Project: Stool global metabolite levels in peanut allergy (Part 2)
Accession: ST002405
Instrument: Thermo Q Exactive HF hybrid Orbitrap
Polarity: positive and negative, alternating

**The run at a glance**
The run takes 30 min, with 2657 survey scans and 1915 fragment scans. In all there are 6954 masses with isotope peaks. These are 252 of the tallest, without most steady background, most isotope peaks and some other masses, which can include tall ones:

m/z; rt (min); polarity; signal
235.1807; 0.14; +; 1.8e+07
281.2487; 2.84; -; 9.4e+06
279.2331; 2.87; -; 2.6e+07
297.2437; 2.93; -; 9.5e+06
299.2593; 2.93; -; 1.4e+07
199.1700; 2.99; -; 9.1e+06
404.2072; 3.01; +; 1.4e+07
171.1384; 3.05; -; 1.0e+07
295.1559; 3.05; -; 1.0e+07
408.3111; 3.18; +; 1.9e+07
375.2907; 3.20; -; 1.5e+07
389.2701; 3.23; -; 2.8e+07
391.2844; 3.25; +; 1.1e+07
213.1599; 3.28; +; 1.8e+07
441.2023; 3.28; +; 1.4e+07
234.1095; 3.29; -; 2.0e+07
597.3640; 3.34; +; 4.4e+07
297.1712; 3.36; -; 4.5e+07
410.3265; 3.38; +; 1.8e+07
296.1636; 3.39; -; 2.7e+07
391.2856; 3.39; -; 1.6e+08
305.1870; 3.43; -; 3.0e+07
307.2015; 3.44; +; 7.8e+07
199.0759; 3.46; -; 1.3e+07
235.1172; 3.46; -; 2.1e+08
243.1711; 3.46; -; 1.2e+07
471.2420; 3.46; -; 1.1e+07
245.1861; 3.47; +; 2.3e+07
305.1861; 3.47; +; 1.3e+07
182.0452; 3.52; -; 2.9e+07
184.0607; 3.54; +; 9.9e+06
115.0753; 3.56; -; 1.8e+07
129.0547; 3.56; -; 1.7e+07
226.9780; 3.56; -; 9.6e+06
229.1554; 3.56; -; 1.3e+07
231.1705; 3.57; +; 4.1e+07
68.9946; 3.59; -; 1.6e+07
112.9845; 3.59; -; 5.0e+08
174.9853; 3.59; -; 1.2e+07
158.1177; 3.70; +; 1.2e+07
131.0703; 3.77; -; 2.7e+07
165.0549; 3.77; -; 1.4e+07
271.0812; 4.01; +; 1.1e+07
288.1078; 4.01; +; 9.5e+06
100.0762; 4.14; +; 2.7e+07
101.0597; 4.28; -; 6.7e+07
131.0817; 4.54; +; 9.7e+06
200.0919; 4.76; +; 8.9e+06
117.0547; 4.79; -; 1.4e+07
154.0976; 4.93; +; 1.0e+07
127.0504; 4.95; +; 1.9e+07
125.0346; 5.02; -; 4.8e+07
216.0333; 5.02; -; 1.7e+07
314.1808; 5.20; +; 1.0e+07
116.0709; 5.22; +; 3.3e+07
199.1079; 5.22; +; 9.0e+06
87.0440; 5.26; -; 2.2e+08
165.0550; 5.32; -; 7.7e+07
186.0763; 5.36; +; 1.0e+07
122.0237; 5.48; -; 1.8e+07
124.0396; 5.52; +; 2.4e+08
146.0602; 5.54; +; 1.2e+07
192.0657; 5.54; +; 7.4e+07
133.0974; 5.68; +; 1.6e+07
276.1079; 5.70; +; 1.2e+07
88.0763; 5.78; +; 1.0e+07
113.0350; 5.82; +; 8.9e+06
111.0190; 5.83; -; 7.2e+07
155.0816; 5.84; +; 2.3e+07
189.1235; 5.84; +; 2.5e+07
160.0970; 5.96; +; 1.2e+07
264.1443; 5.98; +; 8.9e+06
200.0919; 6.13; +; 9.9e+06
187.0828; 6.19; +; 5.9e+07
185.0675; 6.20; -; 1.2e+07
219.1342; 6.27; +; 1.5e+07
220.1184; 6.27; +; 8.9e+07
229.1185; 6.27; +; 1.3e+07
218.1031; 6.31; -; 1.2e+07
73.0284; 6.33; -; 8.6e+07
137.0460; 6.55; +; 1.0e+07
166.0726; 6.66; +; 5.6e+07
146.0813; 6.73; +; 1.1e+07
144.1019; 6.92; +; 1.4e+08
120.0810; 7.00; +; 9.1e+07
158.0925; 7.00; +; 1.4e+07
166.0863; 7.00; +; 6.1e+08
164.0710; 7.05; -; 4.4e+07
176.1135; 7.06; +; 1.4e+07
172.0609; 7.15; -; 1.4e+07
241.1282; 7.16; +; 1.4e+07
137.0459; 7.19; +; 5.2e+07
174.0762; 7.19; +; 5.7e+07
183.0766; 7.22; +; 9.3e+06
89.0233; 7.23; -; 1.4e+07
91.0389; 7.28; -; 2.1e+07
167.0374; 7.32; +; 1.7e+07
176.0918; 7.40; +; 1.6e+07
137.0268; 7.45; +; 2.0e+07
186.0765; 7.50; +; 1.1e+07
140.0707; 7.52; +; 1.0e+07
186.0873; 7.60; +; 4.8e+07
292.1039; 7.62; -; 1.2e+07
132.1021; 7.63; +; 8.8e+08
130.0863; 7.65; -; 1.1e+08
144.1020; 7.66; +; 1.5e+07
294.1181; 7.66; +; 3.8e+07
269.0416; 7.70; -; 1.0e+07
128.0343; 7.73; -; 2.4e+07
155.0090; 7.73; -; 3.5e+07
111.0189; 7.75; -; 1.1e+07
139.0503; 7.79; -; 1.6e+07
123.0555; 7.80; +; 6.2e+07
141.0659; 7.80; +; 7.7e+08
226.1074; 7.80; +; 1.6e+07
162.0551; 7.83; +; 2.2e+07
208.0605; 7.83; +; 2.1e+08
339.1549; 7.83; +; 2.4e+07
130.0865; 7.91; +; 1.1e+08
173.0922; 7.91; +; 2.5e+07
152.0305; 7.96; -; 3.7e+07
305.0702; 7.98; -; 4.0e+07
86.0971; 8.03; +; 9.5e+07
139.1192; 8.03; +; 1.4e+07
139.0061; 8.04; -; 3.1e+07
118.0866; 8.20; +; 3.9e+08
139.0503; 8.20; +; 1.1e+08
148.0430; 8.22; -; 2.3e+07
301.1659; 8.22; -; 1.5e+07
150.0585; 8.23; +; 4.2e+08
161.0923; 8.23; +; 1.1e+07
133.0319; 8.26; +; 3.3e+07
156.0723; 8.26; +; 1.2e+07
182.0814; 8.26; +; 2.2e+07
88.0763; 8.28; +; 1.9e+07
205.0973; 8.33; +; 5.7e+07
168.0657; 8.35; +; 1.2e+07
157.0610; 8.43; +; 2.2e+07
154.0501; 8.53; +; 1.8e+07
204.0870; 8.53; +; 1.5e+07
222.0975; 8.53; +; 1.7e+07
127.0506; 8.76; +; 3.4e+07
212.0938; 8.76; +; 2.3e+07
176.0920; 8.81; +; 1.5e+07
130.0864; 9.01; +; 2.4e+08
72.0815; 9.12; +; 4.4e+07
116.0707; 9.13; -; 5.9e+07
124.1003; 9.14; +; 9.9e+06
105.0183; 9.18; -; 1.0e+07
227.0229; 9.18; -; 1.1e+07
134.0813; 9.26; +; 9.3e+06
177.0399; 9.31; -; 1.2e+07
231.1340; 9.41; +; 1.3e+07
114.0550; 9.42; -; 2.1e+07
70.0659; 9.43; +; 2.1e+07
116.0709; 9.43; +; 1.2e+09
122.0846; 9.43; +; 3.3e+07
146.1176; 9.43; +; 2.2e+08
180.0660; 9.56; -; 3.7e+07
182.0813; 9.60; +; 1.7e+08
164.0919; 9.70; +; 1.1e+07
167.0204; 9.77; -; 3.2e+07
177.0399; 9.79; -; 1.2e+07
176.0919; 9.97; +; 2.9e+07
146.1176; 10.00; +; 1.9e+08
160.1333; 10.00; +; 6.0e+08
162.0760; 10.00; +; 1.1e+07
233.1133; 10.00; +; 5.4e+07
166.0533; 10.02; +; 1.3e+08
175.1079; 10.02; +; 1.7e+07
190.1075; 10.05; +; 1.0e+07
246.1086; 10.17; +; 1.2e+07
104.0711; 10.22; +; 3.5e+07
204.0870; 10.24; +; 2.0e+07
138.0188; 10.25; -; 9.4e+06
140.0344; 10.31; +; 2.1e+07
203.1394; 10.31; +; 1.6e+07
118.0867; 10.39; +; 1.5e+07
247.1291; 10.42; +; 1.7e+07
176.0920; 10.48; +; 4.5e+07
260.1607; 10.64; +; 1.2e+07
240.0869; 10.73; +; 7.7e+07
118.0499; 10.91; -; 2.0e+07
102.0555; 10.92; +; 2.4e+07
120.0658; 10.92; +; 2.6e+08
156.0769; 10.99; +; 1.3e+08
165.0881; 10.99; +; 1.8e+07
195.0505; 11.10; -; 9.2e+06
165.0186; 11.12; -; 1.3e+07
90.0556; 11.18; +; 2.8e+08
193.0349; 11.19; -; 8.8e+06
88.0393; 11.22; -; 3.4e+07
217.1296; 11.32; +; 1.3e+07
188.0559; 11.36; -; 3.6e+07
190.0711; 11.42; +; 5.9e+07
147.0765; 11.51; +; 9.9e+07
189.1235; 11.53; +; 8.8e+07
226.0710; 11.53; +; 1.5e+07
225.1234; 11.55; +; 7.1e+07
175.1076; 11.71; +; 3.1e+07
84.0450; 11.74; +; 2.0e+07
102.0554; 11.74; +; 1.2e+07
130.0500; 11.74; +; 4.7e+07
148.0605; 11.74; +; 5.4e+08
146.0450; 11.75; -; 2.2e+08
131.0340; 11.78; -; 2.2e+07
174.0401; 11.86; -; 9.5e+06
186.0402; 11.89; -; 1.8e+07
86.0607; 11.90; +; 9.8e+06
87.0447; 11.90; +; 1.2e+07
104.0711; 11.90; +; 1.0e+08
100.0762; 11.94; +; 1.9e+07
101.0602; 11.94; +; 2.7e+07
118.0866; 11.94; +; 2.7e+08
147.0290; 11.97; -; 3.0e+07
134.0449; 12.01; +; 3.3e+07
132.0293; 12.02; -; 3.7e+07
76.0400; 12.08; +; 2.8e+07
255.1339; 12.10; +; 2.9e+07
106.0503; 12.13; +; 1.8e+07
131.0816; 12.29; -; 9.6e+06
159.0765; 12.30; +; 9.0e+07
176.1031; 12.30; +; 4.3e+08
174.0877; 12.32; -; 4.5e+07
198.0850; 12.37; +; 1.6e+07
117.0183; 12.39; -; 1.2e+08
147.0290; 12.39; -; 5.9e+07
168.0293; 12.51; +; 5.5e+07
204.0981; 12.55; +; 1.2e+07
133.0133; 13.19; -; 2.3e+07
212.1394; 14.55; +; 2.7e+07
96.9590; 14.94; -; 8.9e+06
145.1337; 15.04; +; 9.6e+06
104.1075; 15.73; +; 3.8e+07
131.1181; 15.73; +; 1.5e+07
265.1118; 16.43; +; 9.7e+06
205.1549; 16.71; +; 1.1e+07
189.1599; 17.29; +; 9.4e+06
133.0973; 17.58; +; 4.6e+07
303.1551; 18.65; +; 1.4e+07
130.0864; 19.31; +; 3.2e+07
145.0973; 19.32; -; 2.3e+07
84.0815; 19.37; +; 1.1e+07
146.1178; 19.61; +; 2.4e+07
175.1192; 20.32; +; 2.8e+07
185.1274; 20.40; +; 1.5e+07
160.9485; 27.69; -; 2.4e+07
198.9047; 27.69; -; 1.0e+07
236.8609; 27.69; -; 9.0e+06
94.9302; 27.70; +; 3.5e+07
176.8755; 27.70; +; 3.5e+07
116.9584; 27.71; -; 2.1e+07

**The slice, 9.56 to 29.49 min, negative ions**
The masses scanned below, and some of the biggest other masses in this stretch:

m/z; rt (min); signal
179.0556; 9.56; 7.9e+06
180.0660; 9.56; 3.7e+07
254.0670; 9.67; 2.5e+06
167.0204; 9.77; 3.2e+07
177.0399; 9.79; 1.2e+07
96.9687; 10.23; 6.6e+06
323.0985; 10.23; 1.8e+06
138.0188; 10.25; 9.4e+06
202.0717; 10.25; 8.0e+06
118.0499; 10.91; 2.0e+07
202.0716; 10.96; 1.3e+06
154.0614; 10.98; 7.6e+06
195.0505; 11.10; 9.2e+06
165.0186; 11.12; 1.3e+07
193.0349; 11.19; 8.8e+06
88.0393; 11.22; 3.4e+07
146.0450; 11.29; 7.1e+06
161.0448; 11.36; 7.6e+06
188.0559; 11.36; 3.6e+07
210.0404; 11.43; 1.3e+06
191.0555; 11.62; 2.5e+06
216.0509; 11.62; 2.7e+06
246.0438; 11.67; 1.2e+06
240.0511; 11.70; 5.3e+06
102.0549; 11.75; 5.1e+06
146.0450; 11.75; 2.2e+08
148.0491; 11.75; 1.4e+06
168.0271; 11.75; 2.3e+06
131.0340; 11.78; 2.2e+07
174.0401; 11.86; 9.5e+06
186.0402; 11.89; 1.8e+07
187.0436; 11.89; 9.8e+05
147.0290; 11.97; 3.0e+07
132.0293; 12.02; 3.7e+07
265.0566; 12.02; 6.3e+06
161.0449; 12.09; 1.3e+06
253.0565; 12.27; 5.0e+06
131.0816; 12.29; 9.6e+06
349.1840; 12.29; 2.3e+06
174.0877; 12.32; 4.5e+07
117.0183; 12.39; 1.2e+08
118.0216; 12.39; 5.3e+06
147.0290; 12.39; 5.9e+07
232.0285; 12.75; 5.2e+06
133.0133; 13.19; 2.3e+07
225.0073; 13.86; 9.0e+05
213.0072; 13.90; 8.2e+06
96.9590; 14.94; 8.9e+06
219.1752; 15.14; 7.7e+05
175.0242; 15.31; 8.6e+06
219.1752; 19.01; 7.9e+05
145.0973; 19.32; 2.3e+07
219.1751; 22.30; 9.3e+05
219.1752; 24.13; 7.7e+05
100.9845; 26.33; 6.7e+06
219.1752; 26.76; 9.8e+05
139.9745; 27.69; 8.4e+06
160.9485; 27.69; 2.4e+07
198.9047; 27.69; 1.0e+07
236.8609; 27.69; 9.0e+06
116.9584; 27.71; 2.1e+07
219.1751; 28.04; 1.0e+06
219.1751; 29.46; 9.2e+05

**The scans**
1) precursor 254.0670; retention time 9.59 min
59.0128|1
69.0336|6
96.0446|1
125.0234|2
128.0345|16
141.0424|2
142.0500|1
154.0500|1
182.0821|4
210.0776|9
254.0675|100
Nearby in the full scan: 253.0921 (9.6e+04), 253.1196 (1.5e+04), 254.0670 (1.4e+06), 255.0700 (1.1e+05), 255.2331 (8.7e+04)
Tentative composition C11H12NO6-. The call may need more than this one scan.
Assigned peaks:
  254.0675 precursor
  210.0776 C10H12NO4- loss of CO2
  182.0821 C9H12NO3- loss of C2O3
  128.0345 C5H6NO3- loss of C6H6O3

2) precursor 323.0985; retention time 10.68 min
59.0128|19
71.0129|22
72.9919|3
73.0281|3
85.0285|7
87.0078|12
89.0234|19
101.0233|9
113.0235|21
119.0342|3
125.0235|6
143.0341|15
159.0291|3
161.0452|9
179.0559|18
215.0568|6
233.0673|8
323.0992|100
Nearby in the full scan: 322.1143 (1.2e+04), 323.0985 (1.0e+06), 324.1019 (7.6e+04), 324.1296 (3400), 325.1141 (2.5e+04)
Tentative composition C12H19O10-. This ion alone may not settle the call.

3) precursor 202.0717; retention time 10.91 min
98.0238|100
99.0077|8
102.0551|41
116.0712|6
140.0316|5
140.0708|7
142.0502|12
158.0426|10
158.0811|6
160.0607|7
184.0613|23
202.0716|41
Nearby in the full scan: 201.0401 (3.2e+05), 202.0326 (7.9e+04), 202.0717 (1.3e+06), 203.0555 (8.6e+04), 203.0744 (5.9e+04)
Mass differences fit H2O to 184.0613, C2H4O2 to 142.0502. Low-mass fragments fit 116.0712 C5H10NO2-.

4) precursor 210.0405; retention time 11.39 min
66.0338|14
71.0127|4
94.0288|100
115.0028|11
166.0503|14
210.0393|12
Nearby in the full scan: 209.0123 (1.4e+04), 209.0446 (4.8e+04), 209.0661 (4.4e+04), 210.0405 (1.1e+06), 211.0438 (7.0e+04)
Ion C9H8NO5-, likely [M-H]- of C9H9NO5; structure open.

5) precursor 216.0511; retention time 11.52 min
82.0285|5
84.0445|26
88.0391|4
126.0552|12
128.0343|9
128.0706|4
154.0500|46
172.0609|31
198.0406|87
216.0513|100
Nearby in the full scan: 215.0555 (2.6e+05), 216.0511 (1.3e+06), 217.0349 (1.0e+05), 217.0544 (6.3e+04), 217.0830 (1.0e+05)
Tentative composition C8H10NO6-. This ion alone may not settle the call.
Assigned peaks:
  216.0513 precursor
  198.0406 C8H8NO5- loss of H2O
  172.0609 C7H10NO4- loss of CO2

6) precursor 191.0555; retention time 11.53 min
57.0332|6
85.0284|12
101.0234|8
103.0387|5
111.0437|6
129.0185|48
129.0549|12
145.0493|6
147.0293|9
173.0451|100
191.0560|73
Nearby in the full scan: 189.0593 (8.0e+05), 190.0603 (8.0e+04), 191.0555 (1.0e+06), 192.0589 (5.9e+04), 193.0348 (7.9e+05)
Tentative composition C7H11O6-. This ion alone may not settle the call.
Assigned peaks:
  191.0560 precursor
  173.0451 C7H9O5- loss of H2O
  147.0293 C5H7O5- loss of C2H4O

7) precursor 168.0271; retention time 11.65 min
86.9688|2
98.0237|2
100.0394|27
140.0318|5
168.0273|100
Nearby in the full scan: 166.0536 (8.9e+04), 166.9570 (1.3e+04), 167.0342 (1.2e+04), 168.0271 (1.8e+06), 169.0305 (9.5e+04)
Reads as salt cluster ion (C5H7NO4Na-).

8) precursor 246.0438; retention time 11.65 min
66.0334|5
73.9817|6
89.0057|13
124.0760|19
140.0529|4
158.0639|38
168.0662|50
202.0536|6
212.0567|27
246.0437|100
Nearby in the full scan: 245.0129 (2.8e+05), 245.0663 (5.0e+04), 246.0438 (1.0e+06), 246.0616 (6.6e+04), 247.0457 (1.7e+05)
Tentative formulas, best first: C9H12NO5S- 0.42. Mass differences fit H2S to 212.0567, CO2 to 202.0536.

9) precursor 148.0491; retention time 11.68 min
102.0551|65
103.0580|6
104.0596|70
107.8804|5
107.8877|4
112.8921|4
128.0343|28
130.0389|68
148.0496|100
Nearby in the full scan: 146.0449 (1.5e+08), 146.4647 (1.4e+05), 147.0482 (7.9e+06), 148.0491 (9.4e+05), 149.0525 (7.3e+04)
Mass differences fit H2O to 130.0389, CO2 to 104.0596.

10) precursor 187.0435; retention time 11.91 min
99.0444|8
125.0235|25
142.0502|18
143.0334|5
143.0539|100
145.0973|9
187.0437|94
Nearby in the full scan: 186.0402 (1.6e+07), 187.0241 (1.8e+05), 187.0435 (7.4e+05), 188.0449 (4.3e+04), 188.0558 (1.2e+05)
Tentative formulas, best first: C8H11O3S- 0.70. If right, neutral C8H12O3S, [M-H]-. Under C8H11O3S-: assigned product ions: 143.0539 C7H11OS-, 99.0444 C5H7O2-. Mass differences fit CO2 to 143.0539.

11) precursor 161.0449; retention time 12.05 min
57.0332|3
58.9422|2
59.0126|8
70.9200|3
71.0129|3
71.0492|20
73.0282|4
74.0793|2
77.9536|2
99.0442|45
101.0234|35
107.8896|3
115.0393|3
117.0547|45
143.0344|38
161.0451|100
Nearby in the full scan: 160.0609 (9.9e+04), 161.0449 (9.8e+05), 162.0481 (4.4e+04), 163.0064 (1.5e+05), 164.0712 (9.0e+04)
Tentative composition C6H9O5-. This ion alone may not settle the call.

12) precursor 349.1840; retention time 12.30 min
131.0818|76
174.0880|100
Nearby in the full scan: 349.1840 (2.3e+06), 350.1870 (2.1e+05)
Composition C12H25N6O6-; not identified further. Likely class: Carboxylic acids and derivatives.
Assigned peaks:
  174.0880 C6H12N3O3- loss of C6H13N3O3

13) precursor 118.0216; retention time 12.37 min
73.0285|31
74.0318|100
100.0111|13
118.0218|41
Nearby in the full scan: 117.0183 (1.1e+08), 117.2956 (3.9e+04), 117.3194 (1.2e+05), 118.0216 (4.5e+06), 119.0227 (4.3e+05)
Mass differences fit H2O to 100.0111, CO2 to 74.0318.

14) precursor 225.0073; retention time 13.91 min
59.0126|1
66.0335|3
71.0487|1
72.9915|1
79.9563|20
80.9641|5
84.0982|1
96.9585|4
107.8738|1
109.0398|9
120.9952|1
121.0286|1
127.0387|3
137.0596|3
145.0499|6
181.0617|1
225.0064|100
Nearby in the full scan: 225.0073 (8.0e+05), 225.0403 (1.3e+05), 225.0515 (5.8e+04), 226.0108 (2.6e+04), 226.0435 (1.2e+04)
Tentative composition C6H9O7S-. The call may need more than this one scan.

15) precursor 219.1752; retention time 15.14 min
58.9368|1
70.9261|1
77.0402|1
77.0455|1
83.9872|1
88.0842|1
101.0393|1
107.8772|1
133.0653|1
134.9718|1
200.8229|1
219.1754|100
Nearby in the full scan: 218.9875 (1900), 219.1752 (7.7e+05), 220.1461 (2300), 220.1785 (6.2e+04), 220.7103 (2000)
Tentative composition C15H23O-.

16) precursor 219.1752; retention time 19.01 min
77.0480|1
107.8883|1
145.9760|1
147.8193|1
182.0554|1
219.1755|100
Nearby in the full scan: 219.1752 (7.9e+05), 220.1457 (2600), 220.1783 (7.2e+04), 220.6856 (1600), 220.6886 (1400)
Tentative composition C15H23O-.

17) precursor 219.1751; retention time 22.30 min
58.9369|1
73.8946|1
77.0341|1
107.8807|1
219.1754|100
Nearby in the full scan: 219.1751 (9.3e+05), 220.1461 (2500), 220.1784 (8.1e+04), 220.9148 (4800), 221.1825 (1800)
Tentative composition C15H23O-.

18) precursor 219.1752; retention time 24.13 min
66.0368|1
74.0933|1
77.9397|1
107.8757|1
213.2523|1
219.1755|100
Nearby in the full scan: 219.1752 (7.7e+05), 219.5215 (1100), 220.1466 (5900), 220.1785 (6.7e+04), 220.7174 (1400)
Tentative composition C15H23O-.

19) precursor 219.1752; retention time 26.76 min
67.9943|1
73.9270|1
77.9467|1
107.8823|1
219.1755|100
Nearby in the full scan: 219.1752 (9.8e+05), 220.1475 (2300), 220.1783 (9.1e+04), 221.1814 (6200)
Tentative composition C15H23O-.

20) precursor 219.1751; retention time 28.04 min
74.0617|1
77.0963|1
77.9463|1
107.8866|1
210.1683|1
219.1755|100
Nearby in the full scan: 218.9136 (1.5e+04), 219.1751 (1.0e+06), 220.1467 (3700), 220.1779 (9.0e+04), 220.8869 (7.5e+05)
Tentative composition C15H23O-.

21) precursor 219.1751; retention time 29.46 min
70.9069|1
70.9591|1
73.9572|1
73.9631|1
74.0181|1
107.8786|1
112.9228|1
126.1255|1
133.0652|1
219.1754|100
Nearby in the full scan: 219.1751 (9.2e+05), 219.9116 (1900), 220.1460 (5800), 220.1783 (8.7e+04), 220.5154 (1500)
Tentative composition C15H23O-. A better scan would help confirm this.

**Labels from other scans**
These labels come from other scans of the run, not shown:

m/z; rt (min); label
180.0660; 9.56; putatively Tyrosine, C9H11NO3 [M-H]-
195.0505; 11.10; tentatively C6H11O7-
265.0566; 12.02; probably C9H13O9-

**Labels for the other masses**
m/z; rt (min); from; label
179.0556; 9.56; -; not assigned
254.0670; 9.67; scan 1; tentatively C11H12NO6-
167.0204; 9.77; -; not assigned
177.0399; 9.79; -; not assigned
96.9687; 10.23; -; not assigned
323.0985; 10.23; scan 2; tentatively C12H19O10-
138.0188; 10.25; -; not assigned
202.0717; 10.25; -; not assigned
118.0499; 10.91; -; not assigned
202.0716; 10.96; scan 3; not assigned
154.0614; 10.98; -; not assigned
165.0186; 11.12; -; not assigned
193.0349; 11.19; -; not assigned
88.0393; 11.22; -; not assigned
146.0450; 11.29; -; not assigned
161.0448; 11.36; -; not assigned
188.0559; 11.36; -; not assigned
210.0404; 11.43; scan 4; probably C9H9NO5 [M-H]-
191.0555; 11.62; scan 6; tentatively C7H11O6-
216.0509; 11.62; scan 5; tentatively C8H10NO6-
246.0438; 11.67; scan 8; not assigned
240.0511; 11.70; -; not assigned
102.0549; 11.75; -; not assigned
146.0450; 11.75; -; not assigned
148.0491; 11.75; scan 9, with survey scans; probably an isotope peak of 146.0450
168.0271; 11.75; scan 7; probably a salt cluster ion
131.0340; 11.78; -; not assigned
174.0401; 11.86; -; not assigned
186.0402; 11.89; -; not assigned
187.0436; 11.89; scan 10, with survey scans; probably an isotope peak of 186.0402
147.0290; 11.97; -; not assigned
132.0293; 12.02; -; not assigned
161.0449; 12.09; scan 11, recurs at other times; tentatively C6H9O5- (perhaps background, or a peak's tail)
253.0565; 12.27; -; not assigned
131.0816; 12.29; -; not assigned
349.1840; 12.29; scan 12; C12H25N6O6-
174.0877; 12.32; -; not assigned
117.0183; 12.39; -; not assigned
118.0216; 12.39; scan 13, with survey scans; probably an isotope peak of 117.0183
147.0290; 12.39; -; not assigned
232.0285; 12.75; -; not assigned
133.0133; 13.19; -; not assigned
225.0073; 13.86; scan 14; tentatively C6H9O7S-
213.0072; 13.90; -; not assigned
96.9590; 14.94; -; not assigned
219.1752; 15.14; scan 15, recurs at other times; tentatively C15H23O- (perhaps background, or a peak's tail)
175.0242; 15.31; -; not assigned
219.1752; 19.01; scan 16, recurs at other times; tentatively C15H23O- (perhaps background, or a peak's tail)
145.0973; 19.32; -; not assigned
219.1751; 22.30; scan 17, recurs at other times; tentatively C15H23O- (perhaps background, or a peak's tail)
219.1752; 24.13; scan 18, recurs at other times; tentatively C15H23O- (perhaps background, or a peak's tail)
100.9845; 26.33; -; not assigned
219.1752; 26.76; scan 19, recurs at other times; tentatively C15H23O- (perhaps background, or a peak's tail)
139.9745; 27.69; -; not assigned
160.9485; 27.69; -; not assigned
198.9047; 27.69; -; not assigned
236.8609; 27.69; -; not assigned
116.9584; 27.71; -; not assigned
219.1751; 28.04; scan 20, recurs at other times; tentatively C15H23O- (perhaps background, or a peak's tail)
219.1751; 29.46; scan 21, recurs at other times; tentatively C15H23O- (perhaps background, or a peak's tail)